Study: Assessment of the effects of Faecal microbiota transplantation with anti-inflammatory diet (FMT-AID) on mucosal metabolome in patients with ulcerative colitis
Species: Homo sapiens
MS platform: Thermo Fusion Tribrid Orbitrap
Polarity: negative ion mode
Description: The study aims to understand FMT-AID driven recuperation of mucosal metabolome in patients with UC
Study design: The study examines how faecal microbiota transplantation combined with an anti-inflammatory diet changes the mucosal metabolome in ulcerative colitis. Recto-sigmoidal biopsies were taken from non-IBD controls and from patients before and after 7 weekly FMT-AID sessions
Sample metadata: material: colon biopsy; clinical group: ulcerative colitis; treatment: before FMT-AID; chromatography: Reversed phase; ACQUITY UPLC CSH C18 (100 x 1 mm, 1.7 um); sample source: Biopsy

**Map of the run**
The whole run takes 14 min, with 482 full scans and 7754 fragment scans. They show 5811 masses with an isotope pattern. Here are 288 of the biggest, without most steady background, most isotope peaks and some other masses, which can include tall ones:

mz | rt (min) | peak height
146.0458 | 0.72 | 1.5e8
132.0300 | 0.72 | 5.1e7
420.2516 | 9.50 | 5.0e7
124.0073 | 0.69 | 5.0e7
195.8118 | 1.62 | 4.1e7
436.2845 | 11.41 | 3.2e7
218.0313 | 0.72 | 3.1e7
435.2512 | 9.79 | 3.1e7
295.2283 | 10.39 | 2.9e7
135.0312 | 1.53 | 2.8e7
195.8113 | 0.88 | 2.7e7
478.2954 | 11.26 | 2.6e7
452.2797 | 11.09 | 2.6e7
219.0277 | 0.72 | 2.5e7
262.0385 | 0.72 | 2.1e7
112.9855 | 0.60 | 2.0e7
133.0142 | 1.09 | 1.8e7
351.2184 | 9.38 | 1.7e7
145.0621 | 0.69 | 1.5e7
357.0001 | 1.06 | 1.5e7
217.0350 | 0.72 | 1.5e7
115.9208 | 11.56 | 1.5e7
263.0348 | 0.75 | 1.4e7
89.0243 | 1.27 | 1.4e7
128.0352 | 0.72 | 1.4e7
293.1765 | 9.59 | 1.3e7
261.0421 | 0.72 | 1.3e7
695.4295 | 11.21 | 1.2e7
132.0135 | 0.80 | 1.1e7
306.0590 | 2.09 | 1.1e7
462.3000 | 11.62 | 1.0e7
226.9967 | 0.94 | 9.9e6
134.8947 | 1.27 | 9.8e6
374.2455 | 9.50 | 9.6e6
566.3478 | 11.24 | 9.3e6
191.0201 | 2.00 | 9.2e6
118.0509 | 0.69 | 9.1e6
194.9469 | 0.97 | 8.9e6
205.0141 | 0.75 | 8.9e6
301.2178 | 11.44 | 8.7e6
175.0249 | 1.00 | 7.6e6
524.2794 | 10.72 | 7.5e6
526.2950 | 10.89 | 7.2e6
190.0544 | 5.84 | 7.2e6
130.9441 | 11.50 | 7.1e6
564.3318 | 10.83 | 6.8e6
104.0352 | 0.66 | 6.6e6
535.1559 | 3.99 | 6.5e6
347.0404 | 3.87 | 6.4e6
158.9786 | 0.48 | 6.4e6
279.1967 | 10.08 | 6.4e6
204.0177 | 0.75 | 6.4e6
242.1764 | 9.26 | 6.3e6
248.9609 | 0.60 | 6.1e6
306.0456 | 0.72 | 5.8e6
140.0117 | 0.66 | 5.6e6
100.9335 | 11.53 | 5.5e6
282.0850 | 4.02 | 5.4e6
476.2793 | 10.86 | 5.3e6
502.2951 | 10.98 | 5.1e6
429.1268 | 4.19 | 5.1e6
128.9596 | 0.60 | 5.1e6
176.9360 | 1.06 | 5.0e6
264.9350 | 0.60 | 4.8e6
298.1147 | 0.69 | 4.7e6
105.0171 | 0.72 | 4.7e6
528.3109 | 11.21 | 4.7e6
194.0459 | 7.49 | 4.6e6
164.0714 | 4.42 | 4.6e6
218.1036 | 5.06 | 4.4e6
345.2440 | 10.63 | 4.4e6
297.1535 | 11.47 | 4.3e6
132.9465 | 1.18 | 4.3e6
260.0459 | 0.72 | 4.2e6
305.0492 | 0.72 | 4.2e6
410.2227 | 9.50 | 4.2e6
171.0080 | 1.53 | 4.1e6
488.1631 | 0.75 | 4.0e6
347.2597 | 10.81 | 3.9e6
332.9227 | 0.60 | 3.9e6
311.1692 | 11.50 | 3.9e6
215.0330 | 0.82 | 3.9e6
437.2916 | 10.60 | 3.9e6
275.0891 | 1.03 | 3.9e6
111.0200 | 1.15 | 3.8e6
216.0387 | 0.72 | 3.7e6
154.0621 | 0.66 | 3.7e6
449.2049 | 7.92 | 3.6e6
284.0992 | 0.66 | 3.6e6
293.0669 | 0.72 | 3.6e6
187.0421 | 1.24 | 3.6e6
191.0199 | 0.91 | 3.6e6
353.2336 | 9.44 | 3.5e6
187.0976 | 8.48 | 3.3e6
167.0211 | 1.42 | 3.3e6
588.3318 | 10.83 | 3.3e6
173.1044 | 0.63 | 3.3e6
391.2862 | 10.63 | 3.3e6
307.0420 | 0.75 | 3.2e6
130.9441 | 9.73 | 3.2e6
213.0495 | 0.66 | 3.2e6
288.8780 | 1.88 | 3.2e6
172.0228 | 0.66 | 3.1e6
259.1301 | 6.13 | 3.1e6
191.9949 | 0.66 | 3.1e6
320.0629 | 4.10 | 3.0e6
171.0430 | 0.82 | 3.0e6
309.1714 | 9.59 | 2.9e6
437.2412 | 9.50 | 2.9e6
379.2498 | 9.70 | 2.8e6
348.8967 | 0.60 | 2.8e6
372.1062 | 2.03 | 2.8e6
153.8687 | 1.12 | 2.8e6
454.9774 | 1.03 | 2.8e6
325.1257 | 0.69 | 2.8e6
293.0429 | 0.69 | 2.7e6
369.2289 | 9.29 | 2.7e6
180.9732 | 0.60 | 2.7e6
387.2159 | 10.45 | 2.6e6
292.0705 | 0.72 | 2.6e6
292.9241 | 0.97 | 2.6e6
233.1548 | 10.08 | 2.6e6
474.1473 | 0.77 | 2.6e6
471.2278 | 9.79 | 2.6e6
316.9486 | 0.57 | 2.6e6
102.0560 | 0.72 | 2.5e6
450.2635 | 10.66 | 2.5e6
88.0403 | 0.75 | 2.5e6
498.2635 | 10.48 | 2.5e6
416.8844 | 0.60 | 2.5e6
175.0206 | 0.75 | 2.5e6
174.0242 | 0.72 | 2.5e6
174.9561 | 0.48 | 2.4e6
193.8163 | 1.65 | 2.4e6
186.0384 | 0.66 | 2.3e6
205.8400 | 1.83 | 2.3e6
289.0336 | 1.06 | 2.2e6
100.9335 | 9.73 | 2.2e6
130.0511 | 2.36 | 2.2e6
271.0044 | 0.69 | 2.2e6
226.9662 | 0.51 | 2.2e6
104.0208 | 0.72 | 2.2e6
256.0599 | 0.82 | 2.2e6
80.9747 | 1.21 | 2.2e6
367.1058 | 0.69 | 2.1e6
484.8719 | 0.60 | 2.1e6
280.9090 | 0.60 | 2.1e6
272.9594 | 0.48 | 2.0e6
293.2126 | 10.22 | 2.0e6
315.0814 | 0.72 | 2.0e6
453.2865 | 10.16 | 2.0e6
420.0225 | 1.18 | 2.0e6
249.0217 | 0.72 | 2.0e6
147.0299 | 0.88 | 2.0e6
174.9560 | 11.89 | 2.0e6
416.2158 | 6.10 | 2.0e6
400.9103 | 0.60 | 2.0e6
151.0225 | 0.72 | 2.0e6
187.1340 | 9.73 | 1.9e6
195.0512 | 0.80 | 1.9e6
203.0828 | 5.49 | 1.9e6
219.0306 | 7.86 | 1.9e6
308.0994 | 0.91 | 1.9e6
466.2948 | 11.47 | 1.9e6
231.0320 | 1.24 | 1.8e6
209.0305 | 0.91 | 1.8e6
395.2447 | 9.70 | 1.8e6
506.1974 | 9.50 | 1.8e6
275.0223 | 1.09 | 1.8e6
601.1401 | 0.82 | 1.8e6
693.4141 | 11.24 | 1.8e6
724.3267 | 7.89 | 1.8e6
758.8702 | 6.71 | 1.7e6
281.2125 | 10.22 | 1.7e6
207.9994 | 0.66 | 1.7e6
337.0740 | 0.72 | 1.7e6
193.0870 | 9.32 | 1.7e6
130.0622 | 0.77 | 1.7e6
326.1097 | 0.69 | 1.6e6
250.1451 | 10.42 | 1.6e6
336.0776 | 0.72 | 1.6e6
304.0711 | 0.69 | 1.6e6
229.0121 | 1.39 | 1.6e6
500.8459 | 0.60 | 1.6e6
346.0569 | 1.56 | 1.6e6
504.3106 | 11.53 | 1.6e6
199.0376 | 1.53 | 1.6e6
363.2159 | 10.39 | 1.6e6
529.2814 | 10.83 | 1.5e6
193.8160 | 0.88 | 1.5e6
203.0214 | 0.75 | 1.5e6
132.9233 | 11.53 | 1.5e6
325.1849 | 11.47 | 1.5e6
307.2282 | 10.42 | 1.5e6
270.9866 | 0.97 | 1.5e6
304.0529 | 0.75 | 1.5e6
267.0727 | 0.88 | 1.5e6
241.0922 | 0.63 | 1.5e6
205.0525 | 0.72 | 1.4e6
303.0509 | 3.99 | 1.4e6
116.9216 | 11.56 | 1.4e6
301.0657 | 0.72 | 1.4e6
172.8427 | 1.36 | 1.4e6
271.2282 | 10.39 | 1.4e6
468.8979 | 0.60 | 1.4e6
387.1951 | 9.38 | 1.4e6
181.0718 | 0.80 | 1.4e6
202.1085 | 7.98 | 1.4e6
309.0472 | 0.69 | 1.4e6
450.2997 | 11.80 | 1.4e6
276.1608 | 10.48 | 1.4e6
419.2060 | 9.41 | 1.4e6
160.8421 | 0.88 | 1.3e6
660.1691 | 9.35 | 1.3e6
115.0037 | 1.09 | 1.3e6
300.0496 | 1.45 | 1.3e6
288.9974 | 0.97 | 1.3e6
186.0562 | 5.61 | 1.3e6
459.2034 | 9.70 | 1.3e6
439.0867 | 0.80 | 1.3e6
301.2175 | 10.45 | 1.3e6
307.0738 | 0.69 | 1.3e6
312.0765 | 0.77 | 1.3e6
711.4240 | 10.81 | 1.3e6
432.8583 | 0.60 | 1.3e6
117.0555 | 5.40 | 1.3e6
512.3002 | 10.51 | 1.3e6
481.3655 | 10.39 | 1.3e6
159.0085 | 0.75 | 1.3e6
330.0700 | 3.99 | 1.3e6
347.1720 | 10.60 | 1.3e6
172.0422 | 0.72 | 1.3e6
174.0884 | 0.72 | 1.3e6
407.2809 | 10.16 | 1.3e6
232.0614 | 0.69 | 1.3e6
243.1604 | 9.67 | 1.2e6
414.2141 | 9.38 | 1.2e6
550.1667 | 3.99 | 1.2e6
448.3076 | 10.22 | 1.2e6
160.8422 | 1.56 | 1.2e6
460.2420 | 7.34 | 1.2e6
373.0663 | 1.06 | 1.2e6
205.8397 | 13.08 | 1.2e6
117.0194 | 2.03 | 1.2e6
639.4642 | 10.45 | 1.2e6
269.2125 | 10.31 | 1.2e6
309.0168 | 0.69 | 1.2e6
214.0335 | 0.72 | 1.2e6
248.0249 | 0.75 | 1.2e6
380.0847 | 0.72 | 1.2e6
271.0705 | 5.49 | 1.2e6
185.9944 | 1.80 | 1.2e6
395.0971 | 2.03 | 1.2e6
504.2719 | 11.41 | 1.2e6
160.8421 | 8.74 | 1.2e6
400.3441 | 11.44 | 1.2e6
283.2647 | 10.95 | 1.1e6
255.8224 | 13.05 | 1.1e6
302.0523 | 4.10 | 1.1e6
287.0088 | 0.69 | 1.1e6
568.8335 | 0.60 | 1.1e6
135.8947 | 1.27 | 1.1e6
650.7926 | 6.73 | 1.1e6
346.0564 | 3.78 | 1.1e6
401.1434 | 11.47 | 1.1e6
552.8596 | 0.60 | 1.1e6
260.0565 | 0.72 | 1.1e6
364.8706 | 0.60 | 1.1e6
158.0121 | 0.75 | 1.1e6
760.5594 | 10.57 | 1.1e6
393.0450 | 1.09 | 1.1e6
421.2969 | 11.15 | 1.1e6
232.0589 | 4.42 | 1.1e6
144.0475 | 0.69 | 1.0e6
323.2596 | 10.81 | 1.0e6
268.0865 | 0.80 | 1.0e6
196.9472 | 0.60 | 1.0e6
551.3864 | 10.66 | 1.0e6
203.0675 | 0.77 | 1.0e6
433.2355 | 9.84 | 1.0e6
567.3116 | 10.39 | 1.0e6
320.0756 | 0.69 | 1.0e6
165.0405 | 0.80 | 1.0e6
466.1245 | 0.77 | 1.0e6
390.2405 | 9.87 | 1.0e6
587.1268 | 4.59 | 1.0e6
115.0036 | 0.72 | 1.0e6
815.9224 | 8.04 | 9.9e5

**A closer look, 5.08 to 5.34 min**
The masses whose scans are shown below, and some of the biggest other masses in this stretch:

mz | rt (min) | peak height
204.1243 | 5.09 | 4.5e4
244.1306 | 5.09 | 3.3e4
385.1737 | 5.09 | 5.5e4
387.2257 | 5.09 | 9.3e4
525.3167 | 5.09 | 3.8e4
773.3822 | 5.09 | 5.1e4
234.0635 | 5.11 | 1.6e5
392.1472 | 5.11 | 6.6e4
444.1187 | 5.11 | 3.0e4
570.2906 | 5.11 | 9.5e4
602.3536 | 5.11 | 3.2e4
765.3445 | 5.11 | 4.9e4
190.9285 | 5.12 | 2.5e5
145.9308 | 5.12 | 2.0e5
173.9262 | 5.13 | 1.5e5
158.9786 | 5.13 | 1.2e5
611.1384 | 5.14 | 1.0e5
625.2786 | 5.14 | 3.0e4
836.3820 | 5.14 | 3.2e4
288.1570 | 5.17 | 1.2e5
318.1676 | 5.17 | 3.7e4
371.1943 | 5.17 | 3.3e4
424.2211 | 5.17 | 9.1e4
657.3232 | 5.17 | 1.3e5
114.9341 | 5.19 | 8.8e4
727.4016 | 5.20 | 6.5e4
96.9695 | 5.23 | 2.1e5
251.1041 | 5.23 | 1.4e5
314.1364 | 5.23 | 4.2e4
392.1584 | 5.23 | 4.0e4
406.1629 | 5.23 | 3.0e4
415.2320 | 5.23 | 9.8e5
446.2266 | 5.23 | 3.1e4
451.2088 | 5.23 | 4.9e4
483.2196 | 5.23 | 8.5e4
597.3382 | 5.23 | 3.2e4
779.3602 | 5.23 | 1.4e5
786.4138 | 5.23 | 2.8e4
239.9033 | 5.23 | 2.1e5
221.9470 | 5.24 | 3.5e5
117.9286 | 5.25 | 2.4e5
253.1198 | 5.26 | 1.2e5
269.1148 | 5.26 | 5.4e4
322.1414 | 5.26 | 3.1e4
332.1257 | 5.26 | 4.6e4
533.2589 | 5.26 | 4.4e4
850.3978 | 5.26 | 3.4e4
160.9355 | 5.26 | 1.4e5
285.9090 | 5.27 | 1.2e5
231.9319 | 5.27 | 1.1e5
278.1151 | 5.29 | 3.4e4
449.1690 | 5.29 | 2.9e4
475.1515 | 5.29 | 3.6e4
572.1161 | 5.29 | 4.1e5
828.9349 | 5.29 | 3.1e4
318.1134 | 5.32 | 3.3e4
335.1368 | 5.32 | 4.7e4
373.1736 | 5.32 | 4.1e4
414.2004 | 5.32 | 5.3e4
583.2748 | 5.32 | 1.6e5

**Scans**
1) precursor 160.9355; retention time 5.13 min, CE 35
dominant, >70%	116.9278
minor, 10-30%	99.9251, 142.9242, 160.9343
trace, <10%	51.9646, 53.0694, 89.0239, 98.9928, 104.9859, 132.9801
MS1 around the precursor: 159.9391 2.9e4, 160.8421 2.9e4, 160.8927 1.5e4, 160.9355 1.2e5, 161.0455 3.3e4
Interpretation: Reads as inorganic or metal-containing ion. Confidence 0.80.

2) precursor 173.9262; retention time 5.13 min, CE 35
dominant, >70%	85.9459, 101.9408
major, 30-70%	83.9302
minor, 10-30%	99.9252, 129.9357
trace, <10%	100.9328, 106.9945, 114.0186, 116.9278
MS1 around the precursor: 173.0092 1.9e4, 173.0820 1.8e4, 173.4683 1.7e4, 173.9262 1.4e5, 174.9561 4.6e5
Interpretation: Reads as inorganic or metal-containing ion. Confidence 0.80.

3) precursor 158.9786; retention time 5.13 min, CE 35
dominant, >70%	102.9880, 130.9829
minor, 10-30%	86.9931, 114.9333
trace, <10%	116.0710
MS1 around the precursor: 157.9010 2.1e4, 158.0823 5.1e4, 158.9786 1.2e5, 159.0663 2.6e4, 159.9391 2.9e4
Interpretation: Probably not a sample metabolite as such: magnesium adduct ion, MgC3H3O6-. Confidence 0.86.

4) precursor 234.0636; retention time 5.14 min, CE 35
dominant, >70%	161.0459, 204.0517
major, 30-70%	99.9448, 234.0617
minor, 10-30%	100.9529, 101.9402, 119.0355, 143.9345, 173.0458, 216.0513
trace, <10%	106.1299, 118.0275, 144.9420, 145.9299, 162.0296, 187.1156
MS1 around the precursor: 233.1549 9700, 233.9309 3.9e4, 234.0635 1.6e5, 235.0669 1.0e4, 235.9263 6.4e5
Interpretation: C9H8N5O3-; most likely C9H9N5O3 as [M-H]-. No structure assigned. Confidence 0.99. Likely class: Pteridines and derivatives.
Assigned peaks:
234.0617 = C9H8N5O3- precursor
216.0513 = C9H6N5O2-
204.0517 = C8H6N5O2-
173.0458 = C8H5N4O-
162.0296 = C7H4N3O2-
161.0459 = C7H5N4O-
119.0355 = C5H3N4-
Possible structures for C9H9N5O3 [M-H]- (probability):
Nc1nc2ncc(C(=O)CCO)nc2c(=O)[nH]1 (in silico) (0.13)
Nc1nc2nc(C(=O)CCO)cnc2c(=O)[nH]1 (in silico) (0.03)
other (0.84)

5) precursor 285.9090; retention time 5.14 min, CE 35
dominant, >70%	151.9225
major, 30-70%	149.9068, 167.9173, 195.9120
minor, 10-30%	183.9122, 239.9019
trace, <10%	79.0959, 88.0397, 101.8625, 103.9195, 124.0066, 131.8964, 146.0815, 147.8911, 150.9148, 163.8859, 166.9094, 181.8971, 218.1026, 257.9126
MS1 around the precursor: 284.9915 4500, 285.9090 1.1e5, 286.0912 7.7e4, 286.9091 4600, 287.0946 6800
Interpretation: Reads as inorganic or metal-containing ion. Confidence 0.80.

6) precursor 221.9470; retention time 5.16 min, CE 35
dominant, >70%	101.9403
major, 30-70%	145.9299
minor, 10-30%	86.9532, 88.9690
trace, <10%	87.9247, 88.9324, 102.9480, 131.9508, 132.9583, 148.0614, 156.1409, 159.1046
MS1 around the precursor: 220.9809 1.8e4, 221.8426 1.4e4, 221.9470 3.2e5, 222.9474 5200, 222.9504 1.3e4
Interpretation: Reads as inorganic or metal-containing ion. Confidence 0.80.

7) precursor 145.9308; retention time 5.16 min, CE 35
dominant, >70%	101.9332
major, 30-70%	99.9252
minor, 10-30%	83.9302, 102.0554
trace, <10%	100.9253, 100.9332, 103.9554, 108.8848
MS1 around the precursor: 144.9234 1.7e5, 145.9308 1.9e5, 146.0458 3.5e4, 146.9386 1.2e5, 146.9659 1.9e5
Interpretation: Reads as inorganic or metal-containing ion. Confidence 0.80.

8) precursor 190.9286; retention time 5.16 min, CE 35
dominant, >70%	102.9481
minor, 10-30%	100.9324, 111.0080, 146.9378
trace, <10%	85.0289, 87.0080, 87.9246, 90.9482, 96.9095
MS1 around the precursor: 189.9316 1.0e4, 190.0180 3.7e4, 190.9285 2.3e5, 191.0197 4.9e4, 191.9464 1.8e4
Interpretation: Reads as inorganic or metal-containing ion. Confidence 0.80.

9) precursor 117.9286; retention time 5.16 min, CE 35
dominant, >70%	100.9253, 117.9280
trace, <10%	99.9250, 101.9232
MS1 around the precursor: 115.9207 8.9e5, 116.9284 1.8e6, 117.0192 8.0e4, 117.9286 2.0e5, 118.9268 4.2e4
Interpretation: Reads as inorganic or metal-containing ion. This scan alone may not settle the call. Confidence 0.78.

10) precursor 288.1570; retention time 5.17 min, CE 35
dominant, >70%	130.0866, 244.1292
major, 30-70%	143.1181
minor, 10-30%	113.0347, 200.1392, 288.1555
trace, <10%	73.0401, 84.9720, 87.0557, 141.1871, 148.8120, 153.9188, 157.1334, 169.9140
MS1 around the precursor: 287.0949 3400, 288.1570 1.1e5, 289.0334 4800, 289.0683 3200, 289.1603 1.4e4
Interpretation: C12H22N3O5-; most likely C12H23N3O5 as [M-H]-. No structure assigned. Confidence 0.98.
Assigned peaks:
288.1555 = C12H22N3O5- precursor
244.1292 = C10H18N3O4-
200.1392 = C9H18N3O2-
157.1334 = C8H17N2O-
143.1181 = C7H15N2O-
130.0866 = C6H12NO2-
113.0347 = C4H5N2O2-
87.0557 = C3H7N2O-
73.0401 = C2H5N2O-
Possible structures for C12H23N3O5 [M-H]- (probability):
Thr-Gly-Ile, CCC(C)C(NC(=O)CNC(=O)C(N)C(C)O)C(=O)O (0.07)
Thr-Gly-Leu, CC(C)CC(NC(=O)CNC(=O)C(N)C(C)O)C(=O)O (0.05)
Gly-Thr-Leu, CC(C)CC(NC(=O)C(NC(=O)CN)C(C)O)C(=O)O (0.03)
other (0.85)

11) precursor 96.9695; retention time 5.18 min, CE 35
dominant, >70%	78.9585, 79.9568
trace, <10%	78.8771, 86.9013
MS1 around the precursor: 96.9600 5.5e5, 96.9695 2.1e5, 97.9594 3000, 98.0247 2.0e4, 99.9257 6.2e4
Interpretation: Composition H2O4P-; not identified further. May be an in-source fragment. The spectrum may be mixed.

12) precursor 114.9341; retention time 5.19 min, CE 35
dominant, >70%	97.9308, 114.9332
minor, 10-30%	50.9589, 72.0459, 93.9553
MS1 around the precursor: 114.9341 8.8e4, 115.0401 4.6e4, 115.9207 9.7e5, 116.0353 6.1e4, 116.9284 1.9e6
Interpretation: Reads as inorganic or metal-containing ion. Confidence 0.65.

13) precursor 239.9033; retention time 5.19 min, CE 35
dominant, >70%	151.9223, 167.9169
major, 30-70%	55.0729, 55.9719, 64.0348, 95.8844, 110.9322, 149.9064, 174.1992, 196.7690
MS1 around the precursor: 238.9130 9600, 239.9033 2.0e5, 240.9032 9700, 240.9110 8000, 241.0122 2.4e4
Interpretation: Reads as inorganic or metal-containing ion. Confidence 0.65.

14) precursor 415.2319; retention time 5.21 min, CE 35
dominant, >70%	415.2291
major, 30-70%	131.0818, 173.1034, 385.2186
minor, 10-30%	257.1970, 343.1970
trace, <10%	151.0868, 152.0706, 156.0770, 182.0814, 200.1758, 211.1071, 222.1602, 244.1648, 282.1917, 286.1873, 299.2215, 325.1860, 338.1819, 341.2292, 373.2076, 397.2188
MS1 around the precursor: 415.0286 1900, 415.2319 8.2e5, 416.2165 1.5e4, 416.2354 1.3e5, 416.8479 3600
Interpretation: C17H31N6O6-; most likely C17H32N6O6 as [M-H]-. No structure assigned. Confidence 0.98. Likely class: Polypeptides.
Assigned peaks:
415.2291 = C17H31N6O6- precursor
397.2188 = C17H29N6O5-
385.2186 = C16H29N6O5-
373.2076 = C16H29N4O6-
343.1970 = C15H27N4O5-
325.1860 = C15H25N4O4-
286.1873 = C12H24N5O3-
257.1970 = C12H25N4O2-
244.1648 = C11H22N3O3-
200.1758 = C10H22N3O-
182.0814 = C9H12NO3-
173.1034 = C6H13N4O2-
156.0770 = C6H10N3O2-
152.0706 = C8H10NO2-
131.0818 = C5H11N2O2-

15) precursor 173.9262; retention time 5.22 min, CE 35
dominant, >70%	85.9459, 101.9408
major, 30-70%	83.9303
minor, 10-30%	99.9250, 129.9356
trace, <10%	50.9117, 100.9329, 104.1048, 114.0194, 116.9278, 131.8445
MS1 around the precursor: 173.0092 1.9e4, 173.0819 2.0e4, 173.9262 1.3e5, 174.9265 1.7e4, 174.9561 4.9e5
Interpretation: Reads as inorganic or metal-containing ion. Confidence 0.80.

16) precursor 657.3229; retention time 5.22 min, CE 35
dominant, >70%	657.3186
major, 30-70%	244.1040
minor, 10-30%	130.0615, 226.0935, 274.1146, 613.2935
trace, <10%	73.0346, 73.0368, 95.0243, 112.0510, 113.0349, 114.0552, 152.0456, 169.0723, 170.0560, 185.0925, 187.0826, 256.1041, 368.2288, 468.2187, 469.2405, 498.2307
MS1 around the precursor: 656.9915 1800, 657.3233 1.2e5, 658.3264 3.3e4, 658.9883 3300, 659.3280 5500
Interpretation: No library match. No formula scored well.

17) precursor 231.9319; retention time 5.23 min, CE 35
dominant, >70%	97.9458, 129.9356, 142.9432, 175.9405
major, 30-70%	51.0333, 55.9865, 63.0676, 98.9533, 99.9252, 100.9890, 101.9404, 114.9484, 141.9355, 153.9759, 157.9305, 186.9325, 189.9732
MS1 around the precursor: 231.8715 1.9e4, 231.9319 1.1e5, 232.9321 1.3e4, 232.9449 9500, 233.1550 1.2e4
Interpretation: Reads as inorganic or metal-containing ion. Confidence 0.80.

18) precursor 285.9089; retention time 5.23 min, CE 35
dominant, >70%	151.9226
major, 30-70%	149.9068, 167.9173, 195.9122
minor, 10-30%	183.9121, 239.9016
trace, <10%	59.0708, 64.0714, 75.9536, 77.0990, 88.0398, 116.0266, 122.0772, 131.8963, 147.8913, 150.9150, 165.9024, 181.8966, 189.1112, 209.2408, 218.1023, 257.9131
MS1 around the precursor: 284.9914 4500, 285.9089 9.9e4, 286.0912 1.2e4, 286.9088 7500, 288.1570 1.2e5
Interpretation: Reads as inorganic or metal-containing ion. Confidence 0.80.

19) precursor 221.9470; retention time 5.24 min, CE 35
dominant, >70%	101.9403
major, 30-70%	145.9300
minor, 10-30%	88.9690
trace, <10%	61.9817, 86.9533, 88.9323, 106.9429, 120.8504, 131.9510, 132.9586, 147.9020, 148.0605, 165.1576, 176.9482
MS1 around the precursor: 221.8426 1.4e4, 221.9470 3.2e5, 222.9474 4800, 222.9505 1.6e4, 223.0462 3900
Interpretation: Reads as inorganic or metal-containing ion. Confidence 0.80.

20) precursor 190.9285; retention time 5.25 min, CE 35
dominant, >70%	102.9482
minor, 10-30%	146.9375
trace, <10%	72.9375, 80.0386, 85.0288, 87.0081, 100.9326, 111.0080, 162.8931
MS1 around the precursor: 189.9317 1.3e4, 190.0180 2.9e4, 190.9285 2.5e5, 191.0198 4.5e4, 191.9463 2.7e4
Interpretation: Reads as inorganic or metal-containing ion. Confidence 0.80.

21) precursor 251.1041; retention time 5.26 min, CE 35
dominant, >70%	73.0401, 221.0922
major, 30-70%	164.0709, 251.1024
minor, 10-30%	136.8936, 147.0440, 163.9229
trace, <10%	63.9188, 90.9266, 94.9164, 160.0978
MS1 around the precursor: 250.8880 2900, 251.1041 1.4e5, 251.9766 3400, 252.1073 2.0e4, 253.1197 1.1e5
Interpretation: Likely Ser-phe, NC(CO)C(=O)NC(Cc1ccccc1)C(=O)O or a close isomer (C12H16N2O4, [M-H]-). Confidence 0.87.
Assigned peaks:
251.1024 = C12H15N2O4- precursor
221.0922 = C11H13N2O3-
164.0709 = C9H10NO2-
147.0440 = C9H7O2-
73.0401 = C2H5N2O-

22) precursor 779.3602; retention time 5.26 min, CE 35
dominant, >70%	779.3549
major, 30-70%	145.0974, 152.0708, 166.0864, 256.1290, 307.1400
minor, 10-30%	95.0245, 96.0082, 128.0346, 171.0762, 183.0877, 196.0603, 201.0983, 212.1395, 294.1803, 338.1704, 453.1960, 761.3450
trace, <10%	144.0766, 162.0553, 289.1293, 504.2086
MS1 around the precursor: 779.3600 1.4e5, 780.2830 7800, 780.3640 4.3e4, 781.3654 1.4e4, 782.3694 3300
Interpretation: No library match. No formula scored well. Mass differences fit H2O to 761.3450.

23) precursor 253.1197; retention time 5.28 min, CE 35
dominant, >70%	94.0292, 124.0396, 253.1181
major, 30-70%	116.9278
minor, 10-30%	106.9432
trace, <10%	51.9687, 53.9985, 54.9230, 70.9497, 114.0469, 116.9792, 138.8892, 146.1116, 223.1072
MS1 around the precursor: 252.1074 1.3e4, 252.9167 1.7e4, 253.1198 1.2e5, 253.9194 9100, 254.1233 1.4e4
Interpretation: C12H17N2O4-; most likely C12H18N2O4 as [M-H]-. No structure assigned. Confidence 0.93.
Assigned peaks:
253.1181 = C12H17N2O4- precursor
223.1072 = C11H15N2O3-
124.0396 = C6H6NO2-
94.0292 = C5H4NO-
53.9985 = C2NO-
Possible structures for C12H18N2O4 [M-H]- (probability):
pyrraline, NC(CCCCn1c(C=O)ccc1CO)C(=O)O (0.23)
Pyridosine, Cc1cc(=O)c(O)cn1CCCCC(N)C(=O)O (0.06)
NC(CCCC[n+]1cc([O-])cc(CO)c1)C(=O)O (0.03)
CCCCC(Nn1c(C=O)ccc1CO)C(=O)O (0.03)
other (0.65)

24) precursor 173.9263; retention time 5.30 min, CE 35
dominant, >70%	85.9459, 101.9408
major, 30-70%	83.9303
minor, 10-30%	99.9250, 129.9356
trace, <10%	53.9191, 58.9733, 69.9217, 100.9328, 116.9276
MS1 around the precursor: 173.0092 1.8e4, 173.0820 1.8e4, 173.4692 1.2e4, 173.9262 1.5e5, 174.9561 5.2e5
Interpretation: Reads as inorganic or metal-containing ion. Confidence 0.80.

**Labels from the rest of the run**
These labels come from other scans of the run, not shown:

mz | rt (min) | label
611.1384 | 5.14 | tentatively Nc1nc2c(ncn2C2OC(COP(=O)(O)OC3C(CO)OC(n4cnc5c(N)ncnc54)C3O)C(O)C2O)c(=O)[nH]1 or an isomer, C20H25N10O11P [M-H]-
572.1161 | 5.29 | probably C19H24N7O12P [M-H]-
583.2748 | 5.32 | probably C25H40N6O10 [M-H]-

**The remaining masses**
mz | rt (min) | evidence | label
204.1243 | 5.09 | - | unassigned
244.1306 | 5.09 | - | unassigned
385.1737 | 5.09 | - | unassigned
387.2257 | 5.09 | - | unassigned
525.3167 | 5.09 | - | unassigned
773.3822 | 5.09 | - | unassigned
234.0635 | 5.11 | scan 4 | probably C9H9N5O3 [M-H]-
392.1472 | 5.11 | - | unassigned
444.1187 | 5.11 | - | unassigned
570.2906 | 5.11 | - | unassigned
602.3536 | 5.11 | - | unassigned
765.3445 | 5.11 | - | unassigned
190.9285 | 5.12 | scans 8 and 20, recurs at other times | probably an inorganic or metal-containing ion (perhaps background, or a peak's tail)
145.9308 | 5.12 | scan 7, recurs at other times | probably an inorganic or metal-containing ion (perhaps background, or a peak's tail)
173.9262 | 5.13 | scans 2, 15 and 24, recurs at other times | probably an inorganic or metal-containing ion (perhaps background, or a peak's tail)
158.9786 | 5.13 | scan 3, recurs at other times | probably a magnesium adduct ion (perhaps background, or a peak's tail)
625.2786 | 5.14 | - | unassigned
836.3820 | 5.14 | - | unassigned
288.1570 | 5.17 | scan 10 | probably C12H23N3O5 [M-H]-
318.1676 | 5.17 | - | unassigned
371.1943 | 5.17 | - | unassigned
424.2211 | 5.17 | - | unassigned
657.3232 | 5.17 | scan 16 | unassigned
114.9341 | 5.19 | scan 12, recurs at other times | probably an inorganic or metal-containing ion (perhaps background, or a peak's tail)
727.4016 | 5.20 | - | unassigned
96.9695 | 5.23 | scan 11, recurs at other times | probably H2O4P- (the spectrum may be mixed) (perhaps background, or a peak's tail)
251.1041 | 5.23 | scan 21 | likely Ser-phe or an isomer, C12H16N2O4 [M-H]-
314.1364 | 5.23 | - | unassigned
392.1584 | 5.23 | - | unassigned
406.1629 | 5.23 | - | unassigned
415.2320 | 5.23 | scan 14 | probably C17H32N6O6 [M-H]-
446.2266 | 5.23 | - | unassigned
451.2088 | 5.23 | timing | probably [M+Cl]- of the molecule that gives 415.2320 (C17H32N6O6)
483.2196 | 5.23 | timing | probably [M-H+HCOONa]- of the molecule that gives 415.2320 (C17H32N6O6)
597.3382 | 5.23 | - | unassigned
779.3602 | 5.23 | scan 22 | unassigned
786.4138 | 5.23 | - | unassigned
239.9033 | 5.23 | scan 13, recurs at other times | probably an inorganic or metal-containing ion (perhaps background, or a peak's tail)
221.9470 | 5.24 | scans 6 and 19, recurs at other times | probably an inorganic or metal-containing ion (perhaps background, or a peak's tail)
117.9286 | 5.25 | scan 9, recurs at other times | probably an inorganic or metal-containing ion (perhaps background, or a peak's tail)
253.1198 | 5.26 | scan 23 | probably C12H18N2O4 [M-H]-
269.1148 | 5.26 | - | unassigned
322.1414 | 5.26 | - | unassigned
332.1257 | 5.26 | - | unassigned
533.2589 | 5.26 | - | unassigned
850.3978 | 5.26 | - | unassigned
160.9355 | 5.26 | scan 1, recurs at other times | probably an inorganic or metal-containing ion (perhaps background, or a peak's tail)
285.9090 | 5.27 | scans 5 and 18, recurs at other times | probably an inorganic or metal-containing ion (perhaps background, or a peak's tail)
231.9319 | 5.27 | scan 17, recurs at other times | probably an inorganic or metal-containing ion (perhaps background, or a peak's tail)
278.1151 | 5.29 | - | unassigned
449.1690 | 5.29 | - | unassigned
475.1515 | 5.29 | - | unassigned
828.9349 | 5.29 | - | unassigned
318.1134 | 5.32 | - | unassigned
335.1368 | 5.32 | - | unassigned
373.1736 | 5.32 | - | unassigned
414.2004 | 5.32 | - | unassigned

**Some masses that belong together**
- At 5.23 min, 3 masses probably come from one molecule, C17H32N6O6: 415.2320 [M-H]-, 451.2088 [M+Cl]- and 483.2196 [M-H+HCOONa]-.